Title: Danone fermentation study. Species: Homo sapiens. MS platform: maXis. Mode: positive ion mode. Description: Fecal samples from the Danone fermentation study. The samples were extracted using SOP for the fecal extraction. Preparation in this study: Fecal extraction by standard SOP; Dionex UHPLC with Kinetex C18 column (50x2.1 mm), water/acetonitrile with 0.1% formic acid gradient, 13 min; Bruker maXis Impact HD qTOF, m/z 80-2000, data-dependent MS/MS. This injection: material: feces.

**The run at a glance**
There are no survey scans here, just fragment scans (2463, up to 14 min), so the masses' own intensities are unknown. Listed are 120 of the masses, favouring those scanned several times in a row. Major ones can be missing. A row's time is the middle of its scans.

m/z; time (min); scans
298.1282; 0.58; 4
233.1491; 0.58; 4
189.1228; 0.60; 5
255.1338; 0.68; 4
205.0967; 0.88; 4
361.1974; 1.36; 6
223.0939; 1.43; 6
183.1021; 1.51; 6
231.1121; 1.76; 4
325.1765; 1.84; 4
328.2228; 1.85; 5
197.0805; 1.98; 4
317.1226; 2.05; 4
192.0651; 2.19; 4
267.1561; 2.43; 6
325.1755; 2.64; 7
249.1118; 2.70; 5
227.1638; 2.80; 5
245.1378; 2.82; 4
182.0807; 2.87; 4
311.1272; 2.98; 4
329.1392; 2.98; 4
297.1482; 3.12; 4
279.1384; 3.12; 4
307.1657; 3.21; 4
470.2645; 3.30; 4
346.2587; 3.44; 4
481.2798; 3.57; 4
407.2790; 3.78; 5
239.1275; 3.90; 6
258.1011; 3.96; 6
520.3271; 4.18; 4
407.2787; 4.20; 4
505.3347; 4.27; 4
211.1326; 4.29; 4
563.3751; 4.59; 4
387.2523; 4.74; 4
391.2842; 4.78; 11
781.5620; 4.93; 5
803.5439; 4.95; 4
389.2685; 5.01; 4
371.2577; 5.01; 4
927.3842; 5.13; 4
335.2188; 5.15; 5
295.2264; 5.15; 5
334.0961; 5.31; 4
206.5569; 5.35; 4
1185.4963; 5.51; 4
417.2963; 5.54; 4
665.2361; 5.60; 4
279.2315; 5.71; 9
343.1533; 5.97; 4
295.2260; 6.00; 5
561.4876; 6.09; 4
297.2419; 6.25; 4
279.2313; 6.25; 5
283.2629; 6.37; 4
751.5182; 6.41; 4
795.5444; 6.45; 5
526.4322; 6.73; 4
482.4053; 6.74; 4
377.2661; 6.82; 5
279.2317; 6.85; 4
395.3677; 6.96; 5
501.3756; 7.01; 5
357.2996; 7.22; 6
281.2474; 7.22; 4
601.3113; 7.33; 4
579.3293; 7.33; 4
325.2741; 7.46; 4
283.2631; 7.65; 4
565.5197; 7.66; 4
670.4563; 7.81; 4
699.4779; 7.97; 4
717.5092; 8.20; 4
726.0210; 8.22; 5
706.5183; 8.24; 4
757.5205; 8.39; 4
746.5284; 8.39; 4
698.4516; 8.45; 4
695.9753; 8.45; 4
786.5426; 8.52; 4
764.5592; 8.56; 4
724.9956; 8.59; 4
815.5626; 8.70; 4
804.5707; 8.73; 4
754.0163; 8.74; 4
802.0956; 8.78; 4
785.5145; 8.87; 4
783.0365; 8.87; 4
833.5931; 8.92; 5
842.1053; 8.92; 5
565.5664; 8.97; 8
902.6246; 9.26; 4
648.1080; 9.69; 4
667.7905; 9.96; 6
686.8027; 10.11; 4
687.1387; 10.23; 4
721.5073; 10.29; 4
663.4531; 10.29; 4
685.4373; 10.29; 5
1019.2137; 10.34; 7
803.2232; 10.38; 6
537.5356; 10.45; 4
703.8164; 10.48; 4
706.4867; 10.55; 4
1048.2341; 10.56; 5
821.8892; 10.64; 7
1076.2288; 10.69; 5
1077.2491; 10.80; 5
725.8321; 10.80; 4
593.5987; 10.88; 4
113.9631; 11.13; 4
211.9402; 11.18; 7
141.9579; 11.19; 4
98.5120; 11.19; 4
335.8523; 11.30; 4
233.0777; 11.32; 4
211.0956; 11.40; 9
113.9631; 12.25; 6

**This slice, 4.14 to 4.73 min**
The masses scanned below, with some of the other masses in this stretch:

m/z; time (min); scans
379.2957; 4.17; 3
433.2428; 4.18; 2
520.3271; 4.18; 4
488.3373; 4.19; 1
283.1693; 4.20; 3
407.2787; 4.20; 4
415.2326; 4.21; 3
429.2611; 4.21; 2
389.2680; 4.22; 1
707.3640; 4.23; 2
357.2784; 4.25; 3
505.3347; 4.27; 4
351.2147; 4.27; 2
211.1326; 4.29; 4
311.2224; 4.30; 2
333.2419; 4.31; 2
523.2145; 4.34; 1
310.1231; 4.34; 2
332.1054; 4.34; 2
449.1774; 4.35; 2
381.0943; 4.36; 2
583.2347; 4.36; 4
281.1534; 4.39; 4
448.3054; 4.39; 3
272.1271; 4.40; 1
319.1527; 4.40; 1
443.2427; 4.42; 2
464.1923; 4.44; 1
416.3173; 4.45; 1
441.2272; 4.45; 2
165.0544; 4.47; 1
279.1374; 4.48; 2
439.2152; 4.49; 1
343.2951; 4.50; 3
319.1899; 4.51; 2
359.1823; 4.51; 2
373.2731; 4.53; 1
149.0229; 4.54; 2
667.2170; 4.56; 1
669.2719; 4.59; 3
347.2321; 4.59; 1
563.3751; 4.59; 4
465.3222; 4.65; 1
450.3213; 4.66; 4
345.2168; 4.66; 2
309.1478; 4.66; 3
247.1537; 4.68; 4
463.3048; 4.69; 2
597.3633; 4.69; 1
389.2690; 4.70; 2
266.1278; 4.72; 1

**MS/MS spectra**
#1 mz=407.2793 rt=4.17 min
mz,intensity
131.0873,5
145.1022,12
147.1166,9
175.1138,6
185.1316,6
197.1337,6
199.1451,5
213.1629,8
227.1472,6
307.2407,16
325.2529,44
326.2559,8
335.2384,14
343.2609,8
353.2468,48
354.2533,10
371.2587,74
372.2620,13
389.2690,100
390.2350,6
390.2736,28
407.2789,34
Tentative: 3-alpha-7-beta-12-keto (C24H38O5, [M+H]+), CC(CCC(=O)O)C1CCC2C3C(O)CC4CC(O)CCC4(C)C3CC(=O)C12C, or a close isomer.
Assigned peaks:
  147.1166 C11H15+
  185.1316 C14H17+
  213.1629 C16H21+ loss of C8H18O5
  307.2407 C23H31+
  325.2529 C23H33O+
  343.2609 C23H35O2+ loss of CH2O2 + H2O
  353.2468 C24H33O2+ loss of 3 H2O
  371.2587 C24H35O3+ loss of 2 H2O
  389.2690 C24H37O4+ loss of H2O
  407.2789 precursor

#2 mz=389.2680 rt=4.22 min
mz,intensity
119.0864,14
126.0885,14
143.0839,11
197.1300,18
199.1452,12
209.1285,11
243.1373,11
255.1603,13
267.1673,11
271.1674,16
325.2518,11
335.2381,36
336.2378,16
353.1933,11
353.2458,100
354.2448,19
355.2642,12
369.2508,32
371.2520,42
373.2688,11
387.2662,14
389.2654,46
Comes out with scan 1, and together they fit one molecule, C24H38O5, as [M+H]+ there and [M+H-H2O]+ here. That would make the ion C24H37O4+.

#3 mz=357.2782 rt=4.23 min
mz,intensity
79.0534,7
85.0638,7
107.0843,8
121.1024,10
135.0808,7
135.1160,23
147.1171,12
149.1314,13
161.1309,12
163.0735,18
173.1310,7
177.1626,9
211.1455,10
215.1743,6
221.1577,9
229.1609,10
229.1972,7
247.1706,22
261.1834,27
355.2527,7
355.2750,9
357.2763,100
Ion formula C24H37O2+; adduct and structure open.

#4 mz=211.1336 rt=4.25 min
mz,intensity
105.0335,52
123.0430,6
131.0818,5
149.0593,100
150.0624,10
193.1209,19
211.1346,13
Likely formula C12H18O3 ([M+H]+, ion C12H19O3+). (p = 0.94).
Assigned peaks:
  105.0335 C7H5O+
  123.0430 C7H7O2+ loss of C5H12O
  149.0593 C9H9O2+
  193.1209 C12H17O2+ loss of H2O
  211.1346 precursor

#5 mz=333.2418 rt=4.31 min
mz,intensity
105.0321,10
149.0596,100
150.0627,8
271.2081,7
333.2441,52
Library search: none. Tentative formulas, best first: C21H33O3+ 0.64.

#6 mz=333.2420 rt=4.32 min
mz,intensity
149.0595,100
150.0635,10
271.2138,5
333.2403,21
Ion formula C21H33O3+; adduct and structure open. (p = 0.94).
Assigned peaks:
  149.0595 C9H9O2+ loss of C12H24O
  333.2403 precursor

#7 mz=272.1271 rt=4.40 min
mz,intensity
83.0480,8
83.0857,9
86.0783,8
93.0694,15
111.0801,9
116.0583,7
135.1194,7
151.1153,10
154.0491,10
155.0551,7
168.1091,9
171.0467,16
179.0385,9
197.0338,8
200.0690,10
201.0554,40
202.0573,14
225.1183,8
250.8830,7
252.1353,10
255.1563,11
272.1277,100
Ion formula C16H18NO3+; adduct and structure open. A better scan would help confirm this.

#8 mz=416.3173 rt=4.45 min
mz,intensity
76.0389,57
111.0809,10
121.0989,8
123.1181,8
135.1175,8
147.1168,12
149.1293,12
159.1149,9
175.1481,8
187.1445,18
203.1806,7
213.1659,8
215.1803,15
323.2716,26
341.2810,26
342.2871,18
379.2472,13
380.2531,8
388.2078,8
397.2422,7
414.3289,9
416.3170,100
Best ion formula, uncertain: C26H42NO3+.

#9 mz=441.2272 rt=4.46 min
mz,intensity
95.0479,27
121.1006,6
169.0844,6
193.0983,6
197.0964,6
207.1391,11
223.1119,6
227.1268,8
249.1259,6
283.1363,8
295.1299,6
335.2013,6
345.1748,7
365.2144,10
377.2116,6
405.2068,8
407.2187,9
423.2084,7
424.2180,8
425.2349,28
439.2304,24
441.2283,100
Ion formula C26H33O6+; adduct and structure open. A better scan would help confirm this.

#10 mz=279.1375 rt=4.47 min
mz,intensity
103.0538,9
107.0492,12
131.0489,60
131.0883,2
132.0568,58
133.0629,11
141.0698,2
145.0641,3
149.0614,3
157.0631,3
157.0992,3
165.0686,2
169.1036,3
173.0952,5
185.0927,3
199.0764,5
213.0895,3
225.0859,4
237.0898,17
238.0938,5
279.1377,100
Ion formula C19H19O2+; adduct and structure open. (p = 0.99).
Assigned peaks:
  103.0538 C8H7+ loss of C11H12O2
  107.0492 C7H7O+ loss of C12H12O
  131.0489 C9H7O+ loss of C10H12O
  132.0568 C9H8O+•
  141.0698 C11H9+ loss of C8H10O2
  145.0641 C10H9O+ loss of C9H10O
  165.0686 C13H9+ loss of C6H10O2
  173.0952 C12H13O+ loss of C7H6O
  213.0895 C14H13O2+ loss of C5H6
  237.0898 C16H13O2+ loss of C3H6
  279.1377 precursor

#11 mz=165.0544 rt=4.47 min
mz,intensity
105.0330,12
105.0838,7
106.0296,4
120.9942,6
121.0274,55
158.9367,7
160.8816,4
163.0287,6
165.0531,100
Ion formula C9H9O3+; adduct and structure open. (p = 1.00).
Assigned peaks:
  105.0330 C7H5O+ loss of C2H4O2
  121.0274 C7H5O2+ loss of C2H4O
  165.0531 precursor

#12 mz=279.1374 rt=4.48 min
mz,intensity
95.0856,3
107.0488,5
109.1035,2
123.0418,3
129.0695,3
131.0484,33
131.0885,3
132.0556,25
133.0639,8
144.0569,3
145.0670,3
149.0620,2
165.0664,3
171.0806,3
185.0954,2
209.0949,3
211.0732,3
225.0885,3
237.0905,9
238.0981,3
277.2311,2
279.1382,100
Ion formula C19H19O2+; adduct and structure open. (p = 0.99).
Ranked candidates:
  21% Oc1ccc2cc1Oc1ccc(cc1)CCC=CC=CC2 as [M+H]+
  3% Oc1ccc2cc1Oc1ccc(cc1)CCC=CC(O)CC2 as [M+H-H2O]+
  76% not listed
Assigned peaks:
  95.0856 C7H11+ loss of C12H8O2
  107.0488 C7H7O+ loss of C12H12O
  129.0695 C10H9+ loss of C9H10O2
  131.0484 C9H7O+ loss of C10H12O
  132.0556 C9H8O+•
  133.0639 C9H9O+ loss of C10H10O
  171.0806 C12H11O+ loss of C7H8O
  185.0954 C13H13O+ loss of C6H6O
  209.0949 C15H13O+ loss of C4H6O
  237.0905 C16H13O2+ loss of C3H6
  279.1382 precursor

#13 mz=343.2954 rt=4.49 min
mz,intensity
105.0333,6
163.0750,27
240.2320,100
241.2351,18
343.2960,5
Ion formula C19H39N2O3+; adduct and structure open. (p = 1.00).
Assigned peaks:
  105.0333 C7H5O+
  163.0750 C10H11O2+
  240.2320 C15H30NO+ loss of C4H9NO2
  343.2960 precursor

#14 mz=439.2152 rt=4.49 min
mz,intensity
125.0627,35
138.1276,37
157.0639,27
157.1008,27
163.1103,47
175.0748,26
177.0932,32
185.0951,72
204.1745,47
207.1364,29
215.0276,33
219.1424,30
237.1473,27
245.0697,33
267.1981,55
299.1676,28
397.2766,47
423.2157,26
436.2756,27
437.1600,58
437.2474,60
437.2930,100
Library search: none. No confident formula. Small ions: 157.1008 C12H13+, 138.1276 C9H16N+.

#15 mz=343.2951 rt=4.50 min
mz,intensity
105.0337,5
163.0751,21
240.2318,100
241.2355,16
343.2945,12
Ion formula C19H39N2O3+; adduct and structure open. (p = 1.00).
Assigned peaks:
  105.0337 C7H5O+
  163.0751 C10H11O2+
  240.2318 C15H30NO+ loss of C4H9NO2
  343.2945 precursor

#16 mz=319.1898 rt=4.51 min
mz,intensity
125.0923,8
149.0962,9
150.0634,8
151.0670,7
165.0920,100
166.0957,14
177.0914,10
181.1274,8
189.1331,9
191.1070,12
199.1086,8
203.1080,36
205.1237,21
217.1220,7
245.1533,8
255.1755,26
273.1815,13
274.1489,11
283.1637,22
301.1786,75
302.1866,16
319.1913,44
Likely formula C19H26O4 ([M+H]+, ion C19H27O4+).

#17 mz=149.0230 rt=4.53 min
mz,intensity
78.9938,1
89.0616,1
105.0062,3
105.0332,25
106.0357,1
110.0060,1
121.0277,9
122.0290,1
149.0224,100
Ion formula C8H5O3+; adduct and structure open. (p = 1.00).
Assigned peaks:
  105.0332 C7H5O+ loss of CO2
  121.0277 C7H5O2+ loss of CO
  149.0224 precursor

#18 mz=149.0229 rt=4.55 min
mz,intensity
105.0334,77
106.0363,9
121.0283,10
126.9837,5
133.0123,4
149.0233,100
Ion formula C8H5O3+; adduct and structure open. (p = 1.00).
Assigned peaks:
  105.0334 C7H5O+ loss of CO2
  121.0283 C7H5O2+ loss of CO
  149.0233 precursor

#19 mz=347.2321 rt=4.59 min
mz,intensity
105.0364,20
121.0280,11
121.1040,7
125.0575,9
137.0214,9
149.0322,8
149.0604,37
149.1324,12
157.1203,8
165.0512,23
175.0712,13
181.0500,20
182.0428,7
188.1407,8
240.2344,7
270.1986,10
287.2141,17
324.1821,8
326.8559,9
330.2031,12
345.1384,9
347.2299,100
Best ion formula, uncertain: C20H31N2O3+.

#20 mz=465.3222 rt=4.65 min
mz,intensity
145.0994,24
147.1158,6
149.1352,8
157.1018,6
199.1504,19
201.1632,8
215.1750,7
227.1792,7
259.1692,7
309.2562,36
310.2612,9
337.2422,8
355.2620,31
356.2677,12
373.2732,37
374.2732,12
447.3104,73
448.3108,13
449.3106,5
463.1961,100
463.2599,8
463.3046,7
Likely formula C27H44O6 ([M+H]+, ion C27H45O6+). Much of the strong signal is not assigned to this ion.

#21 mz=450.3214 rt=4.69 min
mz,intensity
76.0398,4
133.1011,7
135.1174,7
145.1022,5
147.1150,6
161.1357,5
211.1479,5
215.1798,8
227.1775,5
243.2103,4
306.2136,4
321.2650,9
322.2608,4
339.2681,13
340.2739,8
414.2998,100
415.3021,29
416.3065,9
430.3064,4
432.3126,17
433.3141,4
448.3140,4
[M+H]+ of C26H43NO5: Glycoursodeoxycholic acid, CC(CCC(=O)NCC(=O)O)C1CCC2C3C(O)CC4CC(O)CCC4(C)C3CCC12C, or an isomer much like it. (p = 0.95).
Assigned peaks:
  76.0398 C2H6NO2+
  133.1011 C10H13+
  135.1174 C10H15+
  211.1479 C16H19+
  215.1798 C16H23+
  227.1775 C17H23+
  243.2103 C18H27+
  339.2681 C24H35O+
  414.2998 C26H40NO3+ loss of 2 H2O

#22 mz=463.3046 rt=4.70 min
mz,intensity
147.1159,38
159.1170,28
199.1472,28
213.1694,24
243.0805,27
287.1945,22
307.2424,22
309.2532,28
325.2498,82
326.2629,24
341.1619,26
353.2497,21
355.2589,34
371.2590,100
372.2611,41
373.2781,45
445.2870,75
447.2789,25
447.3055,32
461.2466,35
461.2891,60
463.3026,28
Ion formula C27H43O6+; adduct and structure open.

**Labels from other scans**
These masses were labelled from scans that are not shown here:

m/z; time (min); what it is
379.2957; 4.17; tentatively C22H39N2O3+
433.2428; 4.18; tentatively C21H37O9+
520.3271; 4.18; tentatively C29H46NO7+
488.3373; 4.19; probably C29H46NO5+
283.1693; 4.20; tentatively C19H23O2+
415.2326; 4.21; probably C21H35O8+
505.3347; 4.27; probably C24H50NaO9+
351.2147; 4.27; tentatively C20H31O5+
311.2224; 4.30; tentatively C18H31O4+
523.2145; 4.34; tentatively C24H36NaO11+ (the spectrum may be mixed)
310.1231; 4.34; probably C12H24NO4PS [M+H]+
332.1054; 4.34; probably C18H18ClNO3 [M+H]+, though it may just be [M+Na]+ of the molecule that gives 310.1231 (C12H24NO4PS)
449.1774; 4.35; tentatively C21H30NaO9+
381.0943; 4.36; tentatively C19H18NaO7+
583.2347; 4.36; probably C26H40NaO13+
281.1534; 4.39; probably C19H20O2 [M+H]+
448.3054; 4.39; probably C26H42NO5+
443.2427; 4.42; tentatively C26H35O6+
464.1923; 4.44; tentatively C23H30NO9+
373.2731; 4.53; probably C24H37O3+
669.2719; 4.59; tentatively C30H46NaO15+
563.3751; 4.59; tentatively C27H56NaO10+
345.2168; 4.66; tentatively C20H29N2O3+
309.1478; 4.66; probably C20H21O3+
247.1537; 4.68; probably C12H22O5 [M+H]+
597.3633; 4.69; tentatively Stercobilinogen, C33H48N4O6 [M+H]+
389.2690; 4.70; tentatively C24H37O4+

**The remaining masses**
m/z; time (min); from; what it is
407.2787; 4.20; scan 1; tentatively 3-alpha-7-beta-12-keto or an isomer, C24H38O5 [M+H]+
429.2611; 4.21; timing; probably [M+Na]+ of the molecule that gives 407.2787 (tentatively 3-alpha-7-beta-12-keto or an isomer)
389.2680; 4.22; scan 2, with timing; probably [M+H-H2O]+ of the molecule that gives 407.2787 (tentatively 3-alpha-7-beta-12-keto or an isomer)
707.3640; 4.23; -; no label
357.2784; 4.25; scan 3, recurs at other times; probably C24H37O2+ (perhaps background, or a peak's tail)
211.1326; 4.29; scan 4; probably C12H18O3 [M+H]+
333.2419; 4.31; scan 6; C21H33O3+
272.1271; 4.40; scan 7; probably C16H18NO3+
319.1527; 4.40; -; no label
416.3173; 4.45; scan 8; tentatively C26H42NO3+
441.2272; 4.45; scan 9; probably C26H33O6+
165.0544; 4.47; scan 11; C9H9O3+
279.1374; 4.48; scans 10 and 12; C19H19O2+
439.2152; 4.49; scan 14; no label
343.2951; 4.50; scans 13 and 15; C19H39N2O3+
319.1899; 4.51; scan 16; probably C19H26O4 [M+H]+
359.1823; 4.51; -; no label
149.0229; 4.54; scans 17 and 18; C8H5O3+
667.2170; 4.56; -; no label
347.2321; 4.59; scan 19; tentatively C20H31N2O3+
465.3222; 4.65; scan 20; probably C27H44O6 [M+H]+ (the spectrum may be mixed)
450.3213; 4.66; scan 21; Glycoursodeoxycholic acid or an isomer, C26H43NO5 [M+H]+
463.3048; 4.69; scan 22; probably C27H43O6+
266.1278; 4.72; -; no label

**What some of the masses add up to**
- At 4.20 min, 3 masses probably come from one molecule, tentatively 3-alpha-7-beta-12-keto or an isomer (C24H38O5): 407.2787 [M+H]+, 429.2611 [M+Na]+ and 389.2680 [M+H-H2O]+.